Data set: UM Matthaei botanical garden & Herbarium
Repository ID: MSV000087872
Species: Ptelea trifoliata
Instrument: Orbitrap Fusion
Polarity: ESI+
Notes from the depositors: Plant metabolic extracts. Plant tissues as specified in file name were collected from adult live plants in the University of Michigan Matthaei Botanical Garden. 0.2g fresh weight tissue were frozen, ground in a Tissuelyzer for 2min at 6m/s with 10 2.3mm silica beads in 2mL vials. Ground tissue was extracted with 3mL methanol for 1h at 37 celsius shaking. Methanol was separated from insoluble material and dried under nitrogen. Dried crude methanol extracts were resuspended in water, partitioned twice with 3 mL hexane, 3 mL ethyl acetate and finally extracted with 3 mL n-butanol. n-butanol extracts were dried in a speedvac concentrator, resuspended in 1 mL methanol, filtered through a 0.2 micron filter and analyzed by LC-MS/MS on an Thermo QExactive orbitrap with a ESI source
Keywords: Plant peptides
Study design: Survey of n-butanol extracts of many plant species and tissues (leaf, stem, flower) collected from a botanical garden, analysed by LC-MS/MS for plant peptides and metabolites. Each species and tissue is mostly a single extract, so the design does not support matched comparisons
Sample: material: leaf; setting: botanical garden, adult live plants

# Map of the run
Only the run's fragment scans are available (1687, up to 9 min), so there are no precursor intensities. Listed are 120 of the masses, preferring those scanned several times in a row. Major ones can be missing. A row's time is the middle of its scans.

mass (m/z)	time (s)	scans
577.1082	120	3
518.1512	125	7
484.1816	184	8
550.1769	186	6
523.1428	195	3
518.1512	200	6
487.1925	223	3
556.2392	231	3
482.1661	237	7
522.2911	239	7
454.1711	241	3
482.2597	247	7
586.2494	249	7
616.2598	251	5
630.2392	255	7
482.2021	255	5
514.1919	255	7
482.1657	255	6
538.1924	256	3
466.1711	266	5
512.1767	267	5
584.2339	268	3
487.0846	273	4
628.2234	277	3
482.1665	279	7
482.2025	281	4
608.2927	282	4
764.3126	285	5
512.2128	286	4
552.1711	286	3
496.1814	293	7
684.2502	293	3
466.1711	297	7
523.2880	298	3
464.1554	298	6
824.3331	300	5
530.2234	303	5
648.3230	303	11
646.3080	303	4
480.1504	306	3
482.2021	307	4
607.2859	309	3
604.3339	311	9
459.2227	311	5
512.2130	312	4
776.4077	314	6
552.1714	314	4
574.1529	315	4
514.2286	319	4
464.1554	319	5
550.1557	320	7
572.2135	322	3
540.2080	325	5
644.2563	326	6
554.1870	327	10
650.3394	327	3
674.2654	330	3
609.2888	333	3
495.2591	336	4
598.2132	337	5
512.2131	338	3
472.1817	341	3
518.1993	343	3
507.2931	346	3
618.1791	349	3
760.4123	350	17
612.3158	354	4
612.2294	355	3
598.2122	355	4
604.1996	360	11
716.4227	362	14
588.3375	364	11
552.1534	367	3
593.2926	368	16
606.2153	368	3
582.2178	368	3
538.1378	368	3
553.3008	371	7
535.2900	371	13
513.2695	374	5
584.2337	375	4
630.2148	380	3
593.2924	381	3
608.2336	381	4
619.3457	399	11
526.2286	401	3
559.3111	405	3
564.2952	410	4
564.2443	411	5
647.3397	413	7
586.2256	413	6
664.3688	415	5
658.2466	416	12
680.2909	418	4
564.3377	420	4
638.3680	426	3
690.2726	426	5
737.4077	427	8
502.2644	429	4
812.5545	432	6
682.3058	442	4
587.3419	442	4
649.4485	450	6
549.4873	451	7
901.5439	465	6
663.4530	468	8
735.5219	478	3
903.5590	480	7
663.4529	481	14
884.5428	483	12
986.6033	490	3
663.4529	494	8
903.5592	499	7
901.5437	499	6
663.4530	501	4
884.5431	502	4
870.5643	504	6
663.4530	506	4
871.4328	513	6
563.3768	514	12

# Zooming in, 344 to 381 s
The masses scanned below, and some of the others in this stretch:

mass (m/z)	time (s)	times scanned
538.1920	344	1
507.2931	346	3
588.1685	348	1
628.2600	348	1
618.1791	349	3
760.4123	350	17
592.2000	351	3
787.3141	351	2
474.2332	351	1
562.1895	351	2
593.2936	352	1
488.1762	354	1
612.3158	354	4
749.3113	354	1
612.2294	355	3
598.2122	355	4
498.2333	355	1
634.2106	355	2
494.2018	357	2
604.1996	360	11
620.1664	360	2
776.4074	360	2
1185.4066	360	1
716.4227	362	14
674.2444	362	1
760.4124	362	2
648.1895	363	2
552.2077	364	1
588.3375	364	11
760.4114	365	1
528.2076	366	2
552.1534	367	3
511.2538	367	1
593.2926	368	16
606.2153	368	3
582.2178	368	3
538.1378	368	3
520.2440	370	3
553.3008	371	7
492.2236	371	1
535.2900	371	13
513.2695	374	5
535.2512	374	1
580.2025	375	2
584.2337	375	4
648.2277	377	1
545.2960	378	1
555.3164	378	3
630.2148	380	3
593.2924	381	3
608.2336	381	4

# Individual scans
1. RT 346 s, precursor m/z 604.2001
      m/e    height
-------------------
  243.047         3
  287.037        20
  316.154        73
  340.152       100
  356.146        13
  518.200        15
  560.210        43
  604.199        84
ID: Ion C27H35NNaO13+, likely [M+Na]+ of C27H35NO13; structure open. Confidence 0.93.
Annotated peaks: 287.037 = C9H12NaO9+; 340.152 = C18H23NNaO4+; 356.146 = C18H23NNaO5+; 518.200 = C24H33NNaO10+; 560.210 = C26H35NNaO11+; 604.199 = precursor

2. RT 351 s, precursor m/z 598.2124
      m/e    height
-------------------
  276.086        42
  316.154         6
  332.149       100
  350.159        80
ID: The ion is C27H36NO14+. A better scan would help confirm this. Confidence 0.93.
Annotated peaks: 276.086 = C14H14NO5+; 316.154 = C18H22NO4+; 332.149 = C18H22NO5+; 350.159 = C18H24NO6+

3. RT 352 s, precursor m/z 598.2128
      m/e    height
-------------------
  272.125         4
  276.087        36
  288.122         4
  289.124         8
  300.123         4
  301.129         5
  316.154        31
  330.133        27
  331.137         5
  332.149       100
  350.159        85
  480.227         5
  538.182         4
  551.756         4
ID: The ion is C27H36NO14+. A better scan would help confirm this. Confidence 0.94.
Annotated peaks: 276.087 = C14H14NO5+; 300.123 = C17H18NO4+; 301.129 = C14H21O7+; 316.154 = C18H22NO4+; 330.133 = C18H20NO5+; 332.149 = C18H22NO5+; 350.159 = C18H24NO6+

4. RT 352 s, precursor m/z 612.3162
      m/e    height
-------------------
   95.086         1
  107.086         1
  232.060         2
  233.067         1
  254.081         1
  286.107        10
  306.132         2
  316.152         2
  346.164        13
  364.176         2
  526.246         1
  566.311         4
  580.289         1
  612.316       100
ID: Neutral losses: CH2O2 to 566.311. Tentative formulas, best first: C34H46NO9+ 0.79. Top candidate: [M+H]+ of C34H45NO9. Assuming C34H46NO9+: assigned product ions: 580.289 C33H42NO8+, 566.311 C33H44NO7+, 526.246 C29H36NO8+, 364.176 C19H26NO6+, 346.164 C19H24NO5+, 286.107 C16H16NO4+, 254.081 C15H12NO3+, 232.060 C12H10NO4+, 107.086 C8H11+, 95.086 C7H11+.

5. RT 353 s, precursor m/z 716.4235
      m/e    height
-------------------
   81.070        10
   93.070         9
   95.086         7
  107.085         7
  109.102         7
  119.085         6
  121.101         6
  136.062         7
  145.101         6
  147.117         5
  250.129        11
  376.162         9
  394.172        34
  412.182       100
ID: Small ions: 147.117 C11H15+, 145.101 C11H13+, 121.101 C9H13+, 119.085 C9H11+, 109.102 C8H13+, 107.085 C8H11+, 95.086 C7H11+, 93.070 C7H9+, 81.070 C6H9+. Tentative formulas, best first: C36H62NO13+ 0.26.

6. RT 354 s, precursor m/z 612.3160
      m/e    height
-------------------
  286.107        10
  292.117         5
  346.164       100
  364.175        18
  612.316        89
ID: Tentative formulas, best first: C34H46NO9+ 0.74. Top candidate: [M+H]+ of C34H45NO9. Assuming C34H46NO9+: assigned product ions: 364.175 C19H26NO6+, 346.164 C19H24NO5+, 292.117 C15H18NO5+, 286.107 C16H16NO4+.

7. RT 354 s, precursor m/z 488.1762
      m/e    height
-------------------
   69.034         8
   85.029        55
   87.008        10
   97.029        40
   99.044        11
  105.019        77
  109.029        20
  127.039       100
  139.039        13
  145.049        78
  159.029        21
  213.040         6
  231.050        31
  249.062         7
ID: Ion C21H30NO12+, likely [M+NH4]+ of C21H26O12; structure open. Confidence 0.97.
Annotated peaks: 69.034 = C4H5O+; 85.029 = C4H5O2+; 87.008 = C3H3O3+; 97.029 = C5H5O2+; 99.044 = C5H7O2+; 105.019 = C3H5O4+; 109.029 = C6H5O2+; 127.039 = C6H7O3+; 139.039 = C7H7O3+; 145.049 = C6H9O4+; 159.029 = C6H7O5+; 213.040 = C9H9O6+; 231.050 = C9H11O7+; 249.062 = C9H13O8+

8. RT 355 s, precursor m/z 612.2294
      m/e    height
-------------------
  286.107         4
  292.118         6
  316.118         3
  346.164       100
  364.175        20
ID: Ion C28H38NO14+, likely [M+H]+ of C28H37NO14; structure open. Confidence 0.79.
Annotated peaks: 292.118 = C15H18NO5+; 346.164 = C19H24NO5+; 364.175 = C19H26NO6+
Candidates for C28H37NO14 [M+H]+, with the chance of each: C=C(C)C(Cc1c(OC)c2cc(OC)c(OC)c(OC)c2n(C)c1=O)OC1OC(COC(=O)CC(=O)O)C(O)C(O)C1O (in silico) (0.11); none of these (0.89)

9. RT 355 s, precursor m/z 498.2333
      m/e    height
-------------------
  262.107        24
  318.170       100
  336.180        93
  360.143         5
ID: The ion is C24H36NO10+. Confidence 1.00.
Annotated peaks: 262.107 = C14H16NO4+; 318.170 = C18H24NO4+; 336.180 = C18H26NO5+

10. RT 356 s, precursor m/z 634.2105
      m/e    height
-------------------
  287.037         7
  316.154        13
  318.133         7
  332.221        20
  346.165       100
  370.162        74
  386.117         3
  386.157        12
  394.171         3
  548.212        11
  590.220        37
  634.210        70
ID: Elutes with scan 8, and the two masses fit one molecule, C28H37NO14, as [M+H]+ there and [M+Na]+ here. So this ion is probably C28H37NNaO14+.
Annotated peaks: 316.154 = C18H22NO4+; 370.162 = C19H25NNaO5+; 386.157 = C19H25NNaO6+; 548.212 = C25H35NNaO11+; 590.220 = C27H37NNaO12+; 634.210 = precursor

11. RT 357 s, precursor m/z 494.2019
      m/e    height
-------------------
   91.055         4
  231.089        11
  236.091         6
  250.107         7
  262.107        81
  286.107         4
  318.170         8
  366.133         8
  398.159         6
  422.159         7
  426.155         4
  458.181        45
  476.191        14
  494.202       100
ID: The ion is C24H32NO10+. Confidence 0.94.
Annotated peaks: 91.055 = C7H7+; 231.089 = C13H13NO3+•; 236.091 = C12H14NO4+; 250.107 = C13H16NO4+; 262.107 = C14H16NO4+; 286.107 = C16H16NO4+; 318.170 = C18H24NO4+; 366.133 = C21H20NO5+; 398.159 = C22H24NO6+; 422.159 = C24H24NO6+; 426.155 = C23H24NO7+; 458.181 = C24H28NO8+; 476.191 = C24H30NO9+; 494.202 = precursor

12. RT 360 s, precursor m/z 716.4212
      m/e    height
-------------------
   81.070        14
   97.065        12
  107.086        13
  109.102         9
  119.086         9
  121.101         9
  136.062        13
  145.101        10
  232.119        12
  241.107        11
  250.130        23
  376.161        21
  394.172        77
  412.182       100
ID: Tentative formulas, best first: C36H62NO13+ 0.77. Assuming C36H62NO13+: fragments: 412.182 C16H30NO11+, 394.172 C16H28NO10+, 376.161 C16H26NO9+, 250.130 C10H20NO6+, 241.107 C12H17O5+, 232.119 C10H18NO5+, 145.101 C11H13+, 121.101 C9H13+, 119.086 C9H11+, 109.102 C8H13+, 107.086 C8H11+, 97.065 C6H9O+, 81.070 C6H9+.

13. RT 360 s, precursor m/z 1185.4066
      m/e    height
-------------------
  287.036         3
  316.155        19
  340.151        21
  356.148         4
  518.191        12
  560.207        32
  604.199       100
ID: This mass peaks at the same time as that of scan 1, and together they fit one molecule, C27H35NO13, as [M+Na]+ there and [2M+Na]+ here. So this ion is probably C54H70N2NaO26+.

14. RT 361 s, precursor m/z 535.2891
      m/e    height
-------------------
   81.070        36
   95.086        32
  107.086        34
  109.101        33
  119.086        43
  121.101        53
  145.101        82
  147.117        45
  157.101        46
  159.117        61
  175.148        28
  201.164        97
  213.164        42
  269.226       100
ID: The ion is C29H43O9+. Confidence 0.93.
Annotated peaks: 81.070 = C6H9+; 95.086 = C7H11+; 107.086 = C8H11+; 109.101 = C8H13+; 119.086 = C9H11+; 121.101 = C9H13+; 145.101 = C11H13+; 147.117 = C11H15+; 157.101 = C12H13+; 159.117 = C12H15+; 175.148 = C13H19+; 201.164 = C15H21+; 213.164 = C16H21+; 269.226 = C20H29+

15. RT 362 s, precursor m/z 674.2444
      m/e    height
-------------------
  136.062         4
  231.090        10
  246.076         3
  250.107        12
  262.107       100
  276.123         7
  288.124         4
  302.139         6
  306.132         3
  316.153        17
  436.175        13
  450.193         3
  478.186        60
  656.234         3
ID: Tentative formulas, best first: C33H40NO14+ 0.81. Assuming C33H40NO14+: assigned product ions: 478.186 C27H28NO7+, 436.175 C25H26NO6+, 316.153 C18H22NO4+, 302.139 C17H20NO4+, 276.123 C15H18NO4+, 262.107 C14H16NO4+, 250.107 C13H16NO4+.

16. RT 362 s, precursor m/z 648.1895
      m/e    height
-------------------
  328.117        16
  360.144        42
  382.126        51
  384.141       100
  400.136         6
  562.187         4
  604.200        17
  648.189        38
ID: Neutral losses: CO2 to 604.200. Tentative formulas, best first: C23H39NO18P+ 0.51; C28H35NNaO15+ 0.35. Assuming C23H39NO18P+: assigned product ions: 604.200 C22H39NO16P+, 400.136 C14H27NO10P+, 384.141 C14H27NO9P+, 382.126 C14H25NO9P+, 360.144 C12H27NO9P+.

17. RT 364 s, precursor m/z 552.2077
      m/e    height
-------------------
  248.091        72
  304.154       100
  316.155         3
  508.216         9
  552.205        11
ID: Ion C26H34NO12+, likely [M+H]+ of C26H33NO12; structure open. Confidence 0.80.
Annotated peaks: 248.091 = C13H14NO4+; 304.154 = C17H22NO4+; 508.216 = C25H34NO10+; 552.205 = precursor

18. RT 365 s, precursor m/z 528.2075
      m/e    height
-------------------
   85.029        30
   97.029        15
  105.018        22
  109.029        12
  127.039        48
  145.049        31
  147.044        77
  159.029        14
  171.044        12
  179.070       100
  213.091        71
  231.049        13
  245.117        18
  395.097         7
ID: Ion C24H34NO12+, likely [M+NH4]+ of C24H30O12; structure open. Confidence 0.99.
Annotated peaks: 85.029 = C4H5O2+; 97.029 = C5H5O2+; 105.018 = C3H5O4+; 109.029 = C6H5O2+; 127.039 = C6H7O3+; 145.049 = C6H9O4+; 147.044 = C9H7O2+; 159.029 = C6H7O5+; 171.044 = C11H7O2+; 179.070 = C10H11O3+; 213.091 = C14H13O2+; 231.049 = C9H11O7+; 245.117 = C15H17O3+; 395.097 = C18H19O10+

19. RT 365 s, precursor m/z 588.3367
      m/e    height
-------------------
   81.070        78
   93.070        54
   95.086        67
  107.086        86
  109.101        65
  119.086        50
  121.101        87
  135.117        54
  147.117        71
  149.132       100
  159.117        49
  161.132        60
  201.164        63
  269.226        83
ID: Ion C29H50NO11+, likely [M+NH4]+ of C29H46O11; structure open. Confidence 1.00. Likely class: Prenol lipids.
Annotated peaks: 81.070 = C6H9+; 93.070 = C7H9+; 95.086 = C7H11+; 107.086 = C8H11+; 109.101 = C8H13+; 119.086 = C9H11+; 121.101 = C9H13+; 135.117 = C10H15+; 147.117 = C11H15+; 149.132 = C11H17+; 159.117 = C12H15+; 161.132 = C12H17+; 201.164 = C15H21+; 269.226 = C20H29+

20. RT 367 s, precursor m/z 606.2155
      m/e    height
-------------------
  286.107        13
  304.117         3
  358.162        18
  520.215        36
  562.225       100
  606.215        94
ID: Ion C27H37NNaO13+, likely [M+Na]+ of C27H37NO13; structure open. Another ion of the same compound would help confirm this. Confidence 0.88.
Annotated peaks: 286.107 = C16H16NO4+; 358.162 = C18H25NNaO5+; 520.215 = C24H35NNaO10+; 562.225 = C26H37NNaO11+; 606.215 = precursor

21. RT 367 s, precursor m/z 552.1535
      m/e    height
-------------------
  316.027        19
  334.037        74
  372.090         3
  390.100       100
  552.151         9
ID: Neutral losses: C6H10O5 to 390.100. Tentative formulas, best first: C19H31NNaO16+ 0.51; C25H30NO11S+ 0.20. Top candidate: [M+Na]+ of C19H31NO16. Assuming C19H31NNaO16+: assigned product ions: 390.100 C13H21NNaO11+, 334.037 C9H13NNaO11+, 316.027 C9H11NNaO10+.

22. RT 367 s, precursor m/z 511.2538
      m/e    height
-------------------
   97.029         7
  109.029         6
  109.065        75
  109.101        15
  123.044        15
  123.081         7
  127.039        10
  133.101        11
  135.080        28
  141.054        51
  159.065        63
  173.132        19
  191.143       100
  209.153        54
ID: The ion is C26H39O10+. Confidence 0.96.
Annotated peaks: 97.029 = C5H5O2+; 109.029 = C6H5O2+; 109.065 = C7H9O+; 109.101 = C8H13+; 123.044 = C7H7O2+; 123.081 = C8H11O+; 127.039 = C6H7O3+; 133.101 = C10H13+; 135.080 = C9H11O+; 141.054 = C7H9O3+; 159.065 = C7H11O4+; 173.132 = C13H17+; 191.143 = C13H19O+; 209.153 = C13H21O2+

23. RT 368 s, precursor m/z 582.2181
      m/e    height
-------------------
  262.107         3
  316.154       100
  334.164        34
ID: Ion C27H36NO13+, likely [M+H]+ of C27H35NO13; structure open. Confidence 0.97.
Annotated peaks: 316.154 = C18H22NO4+; 334.164 = C18H24NO5+

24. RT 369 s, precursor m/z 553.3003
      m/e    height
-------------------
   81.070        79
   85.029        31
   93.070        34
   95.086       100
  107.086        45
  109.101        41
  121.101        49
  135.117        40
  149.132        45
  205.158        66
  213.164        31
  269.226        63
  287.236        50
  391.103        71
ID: The ion is C29H45O10+. Confidence 1.00.
Annotated peaks: 81.070 = C6H9+; 85.029 = C4H5O2+; 93.070 = C7H9+; 95.086 = C7H11+; 107.086 = C8H11+; 109.101 = C8H13+; 121.101 = C9H13+; 135.117 = C10H15+; 149.132 = C11H17+; 205.158 = C14H21O+; 213.164 = C16H21+; 269.226 = C20H29+; 287.236 = C20H31O+

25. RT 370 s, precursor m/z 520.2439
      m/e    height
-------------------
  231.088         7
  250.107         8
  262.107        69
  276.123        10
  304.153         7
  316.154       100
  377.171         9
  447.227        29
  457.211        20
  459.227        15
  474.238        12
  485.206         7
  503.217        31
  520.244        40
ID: Ion C29H34N3O6+, likely [M+H]+ of C29H33N3O6; structure open. Confidence 0.98.
Annotated peaks: 250.107 = C13H16NO4+; 262.107 = C14H16NO4+; 276.123 = C15H18NO4+; 304.153 = C17H22NO4+; 316.154 = C18H22NO4+; 377.171 = C19H25N2O6+; 447.227 = C27H31N2O4+; 457.211 = C28H29N2O4+; 459.227 = C28H31N2O4+; 474.238 = C28H32N3O4+; 485.206 = C29H29N2O5+; 503.217 = C29H31N2O6+; 520.244 = precursor

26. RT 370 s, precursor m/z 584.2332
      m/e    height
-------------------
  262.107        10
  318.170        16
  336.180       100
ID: Ion C27H38NO13+, likely [M+H]+ of C27H37NO13; structure open. Confidence 0.95.
Annotated peaks: 262.107 = C14H16NO4+; 318.170 = C18H24NO4+; 336.180 = C18H26NO5+
Candidates for C27H37NO13 [M+H]+, with the chance of each: COc1ccc2c(OC)c(CC(OC3OC(COC(=O)CC(=O)O)C(O)C(O)C3O)C(C)C)c(=O)n(C)c2c1OC (in silico) (0.15); none of these (0.85)

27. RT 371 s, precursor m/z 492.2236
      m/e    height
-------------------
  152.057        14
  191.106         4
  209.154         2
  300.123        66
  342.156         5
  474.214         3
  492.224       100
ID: Tentative composition C26H30N5O5+. Confidence 0.59.
Annotated peaks: 152.057 = C5H6N5O+; 191.106 = C12H15O2+; 300.123 = C17H18NO4+; 342.156 = C17H20N5O3+; 474.214 = C26H28N5O4+; 492.224 = precursor

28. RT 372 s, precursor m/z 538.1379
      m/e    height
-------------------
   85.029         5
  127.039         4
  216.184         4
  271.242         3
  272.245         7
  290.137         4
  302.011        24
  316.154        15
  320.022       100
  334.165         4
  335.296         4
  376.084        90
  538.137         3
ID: Tentative composition C20H28NO16+. A better scan would help confirm this. Confidence 0.70.
Annotated peaks: 85.029 = C4H5O2+; 127.039 = C6H7O3+; 538.137 = precursor

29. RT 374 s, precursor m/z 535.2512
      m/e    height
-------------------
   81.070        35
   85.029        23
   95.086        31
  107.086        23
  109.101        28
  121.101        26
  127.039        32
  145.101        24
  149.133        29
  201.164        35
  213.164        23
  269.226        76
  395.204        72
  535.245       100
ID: Small ions: 149.133 C11H17+, 145.101 C11H13+, 127.039 C6H7O3+, 121.101 C9H13+, 109.101 C8H13+, 107.086 C8H11+, 95.086 C7H11+, 85.029 C4H5O2+, 81.070 C6H9+. Tentative formulas, best first: C23H39N2O12+ 0.33; C26H40NaO10+ 0.08.

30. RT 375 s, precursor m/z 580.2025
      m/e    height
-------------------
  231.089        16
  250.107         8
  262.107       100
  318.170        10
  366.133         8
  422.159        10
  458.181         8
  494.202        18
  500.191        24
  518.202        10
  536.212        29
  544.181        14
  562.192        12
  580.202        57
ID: Tentative composition C27H34NO13+. Confidence 0.79.
Annotated peaks: 231.089 = C13H13NO3+•; 250.107 = C13H16NO4+; 262.107 = C14H16NO4+; 318.170 = C18H24NO4+; 366.133 = C21H20NO5+; 422.159 = C24H24NO6+; 458.181 = C24H28NO8+; 494.202 = C24H32NO10+; 500.191 = C26H30NO9+; 518.202 = C26H32NO10+; 536.212 = C26H34NO11+; 544.181 = C27H30NO11+; 562.192 = C27H32NO12+; 580.202 = precursor

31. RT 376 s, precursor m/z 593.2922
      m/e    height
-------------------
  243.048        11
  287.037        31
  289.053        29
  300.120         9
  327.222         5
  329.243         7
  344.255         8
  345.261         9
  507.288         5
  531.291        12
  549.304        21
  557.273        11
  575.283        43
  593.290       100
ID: Appears at about the same time as scan 19, and together they fit one molecule, C29H46O11, as [M+NH4]+ there and [M+Na]+ here. The ion is then C29H46NaO11+.
Annotated peaks: 243.048 = C8H12NaO7+; 287.037 = C9H12NaO9+; 289.053 = C9H14NaO9+; 531.291 = C28H44NaO8+; 549.304 = C28H46NaO9+; 575.283 = C29H44NaO10+; 593.290 = precursor

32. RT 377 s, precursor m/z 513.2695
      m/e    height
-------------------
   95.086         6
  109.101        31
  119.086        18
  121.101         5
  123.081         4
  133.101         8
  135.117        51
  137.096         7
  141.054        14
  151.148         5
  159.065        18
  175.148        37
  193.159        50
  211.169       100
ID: Tentative formulas, best first: C26H41O10+ 0.85. Assuming C26H41O10+: fragments: 211.169 C13H23O2+, 193.159 C13H21O+, 175.148 C13H19+, 159.065 C7H11O4+, 151.148 C11H19+, 141.054 C7H9O3+, 137.096 C9H13O+, 135.117 C10H15+, 133.101 C10H13+, 123.081 C8H11O+, 121.101 C9H13+, 119.086 C9H11+, 109.101 C8H13+, 95.086 C7H11+.

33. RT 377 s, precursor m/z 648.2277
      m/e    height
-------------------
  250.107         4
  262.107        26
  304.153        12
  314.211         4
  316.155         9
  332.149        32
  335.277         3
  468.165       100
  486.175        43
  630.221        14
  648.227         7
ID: Tentative composition C31H38NO14+. Confidence 0.61.
Annotated peaks: 262.107 = C14H16NO4+; 304.153 = C17H22NO4+; 316.155 = C18H22NO4+; 332.149 = C18H22NO5+; 468.165 = C25H26NO8+; 486.175 = C25H28NO9+; 630.221 = C31H36NO13+; 648.227 = precursor

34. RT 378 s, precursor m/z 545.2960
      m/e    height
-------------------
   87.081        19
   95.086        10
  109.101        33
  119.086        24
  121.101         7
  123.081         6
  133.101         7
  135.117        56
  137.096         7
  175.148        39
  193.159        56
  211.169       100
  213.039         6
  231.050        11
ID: The ion is C27H45O11+. Confidence 0.97.
Annotated peaks: 87.081 = C5H11O+; 95.086 = C7H11+; 109.101 = C8H13+; 119.086 = C9H11+; 121.101 = C9H13+; 123.081 = C8H11O+; 133.101 = C10H13+; 135.117 = C10H15+; 137.096 = C9H13O+; 175.148 = C13H19+; 193.159 = C13H21O+; 211.169 = C13H23O2+; 213.039 = C9H9O6+; 231.050 = C9H11O7+

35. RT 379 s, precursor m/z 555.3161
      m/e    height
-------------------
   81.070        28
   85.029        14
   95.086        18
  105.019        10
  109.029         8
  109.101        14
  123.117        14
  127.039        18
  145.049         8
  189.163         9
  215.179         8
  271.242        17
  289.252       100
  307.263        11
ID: Ion C29H47O10+, likely [M+H]+ of C29H46O10; structure open. Confidence 0.74.
Annotated peaks: 81.070 = C6H9+; 85.029 = C4H5O2+; 95.086 = C7H11+; 105.019 = C3H5O4+; 109.029 = C6H5O2+; 109.101 = C8H13+; 123.117 = C9H15+; 127.039 = C6H7O3+; 145.049 = C6H9O4+; 189.163 = C14H21+; 215.179 = C16H23+; 271.242 = C20H31+; 289.252 = C20H33O+; 307.263 = C20H35O2+

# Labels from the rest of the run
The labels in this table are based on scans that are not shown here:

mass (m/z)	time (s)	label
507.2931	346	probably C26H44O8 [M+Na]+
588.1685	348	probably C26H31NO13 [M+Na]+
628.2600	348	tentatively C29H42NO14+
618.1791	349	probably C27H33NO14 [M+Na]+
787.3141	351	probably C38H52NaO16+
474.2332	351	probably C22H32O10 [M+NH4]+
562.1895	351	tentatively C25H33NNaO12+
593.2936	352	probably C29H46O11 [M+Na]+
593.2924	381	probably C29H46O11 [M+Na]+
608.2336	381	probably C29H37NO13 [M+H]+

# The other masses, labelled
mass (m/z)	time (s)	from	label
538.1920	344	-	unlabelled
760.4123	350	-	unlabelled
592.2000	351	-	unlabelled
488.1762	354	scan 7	probably C21H26O12 [M+NH4]+
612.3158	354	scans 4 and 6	unlabelled
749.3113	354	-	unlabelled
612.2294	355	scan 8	probably C28H37NO14 [M+H]+
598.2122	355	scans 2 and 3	probably C27H36NO14+
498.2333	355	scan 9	C24H36NO10+
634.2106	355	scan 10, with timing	probably [M+Na]+ of the molecule that gives 612.2294 (C28H37NO14)
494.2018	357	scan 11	C24H32NO10+
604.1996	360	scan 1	probably C27H35NO13 [M+Na]+
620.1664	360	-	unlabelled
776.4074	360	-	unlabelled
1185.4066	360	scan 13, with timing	probably [2M+Na]+ of the molecule that gives 604.1996 (C27H35NO13)
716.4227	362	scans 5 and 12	unlabelled
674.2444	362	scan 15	unlabelled
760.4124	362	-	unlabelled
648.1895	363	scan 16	unlabelled
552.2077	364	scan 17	probably C26H33NO12 [M+H]+
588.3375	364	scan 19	probably C29H46O11 [M+NH4]+
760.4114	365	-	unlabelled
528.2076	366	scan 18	probably C24H30O12 [M+NH4]+
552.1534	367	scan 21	unlabelled
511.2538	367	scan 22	C26H39O10+
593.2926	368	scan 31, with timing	probably [M+Na]+ of the molecule that gives 588.3375 (C29H46O11)
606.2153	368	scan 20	probably C27H37NO13 [M+Na]+
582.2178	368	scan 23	probably C27H35NO13 [M+H]+
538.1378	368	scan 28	tentatively C20H28NO16+
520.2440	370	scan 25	probably C29H33N3O6 [M+H]+
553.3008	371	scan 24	C29H45O10+
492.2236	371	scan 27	tentatively C26H30N5O5+
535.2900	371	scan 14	C29H43O9+
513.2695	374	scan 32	unlabelled
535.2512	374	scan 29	unlabelled
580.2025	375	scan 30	tentatively C27H34NO13+
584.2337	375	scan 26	probably C27H37NO13 [M+H]+
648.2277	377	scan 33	tentatively C31H38NO14+
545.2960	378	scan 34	C27H45O11+
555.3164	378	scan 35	probably C29H46O10 [M+H]+
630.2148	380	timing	probably [M+Na]+ of the molecule that gives 608.2336 (C29H37NO13)

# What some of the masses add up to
- At 355 s, 2 masses probably come from one molecule, C28H37NO14: 612.2294 [M+H]+ and 634.2106 [M+Na]+.
- At 360 s, 2 masses probably come from one molecule, C27H35NO13: 604.1996 [M+Na]+ and 1185.4066 [2M+Na]+.
- At 364 s, 2 masses probably come from one molecule, C29H46O11: 588.3375 [M+NH4]+ and 593.2926 [M+Na]+.
- At 381 s, 2 masses probably come from one molecule, C29H37NO13: 608.2336 [M+H]+ and 630.2148 [M+Na]+.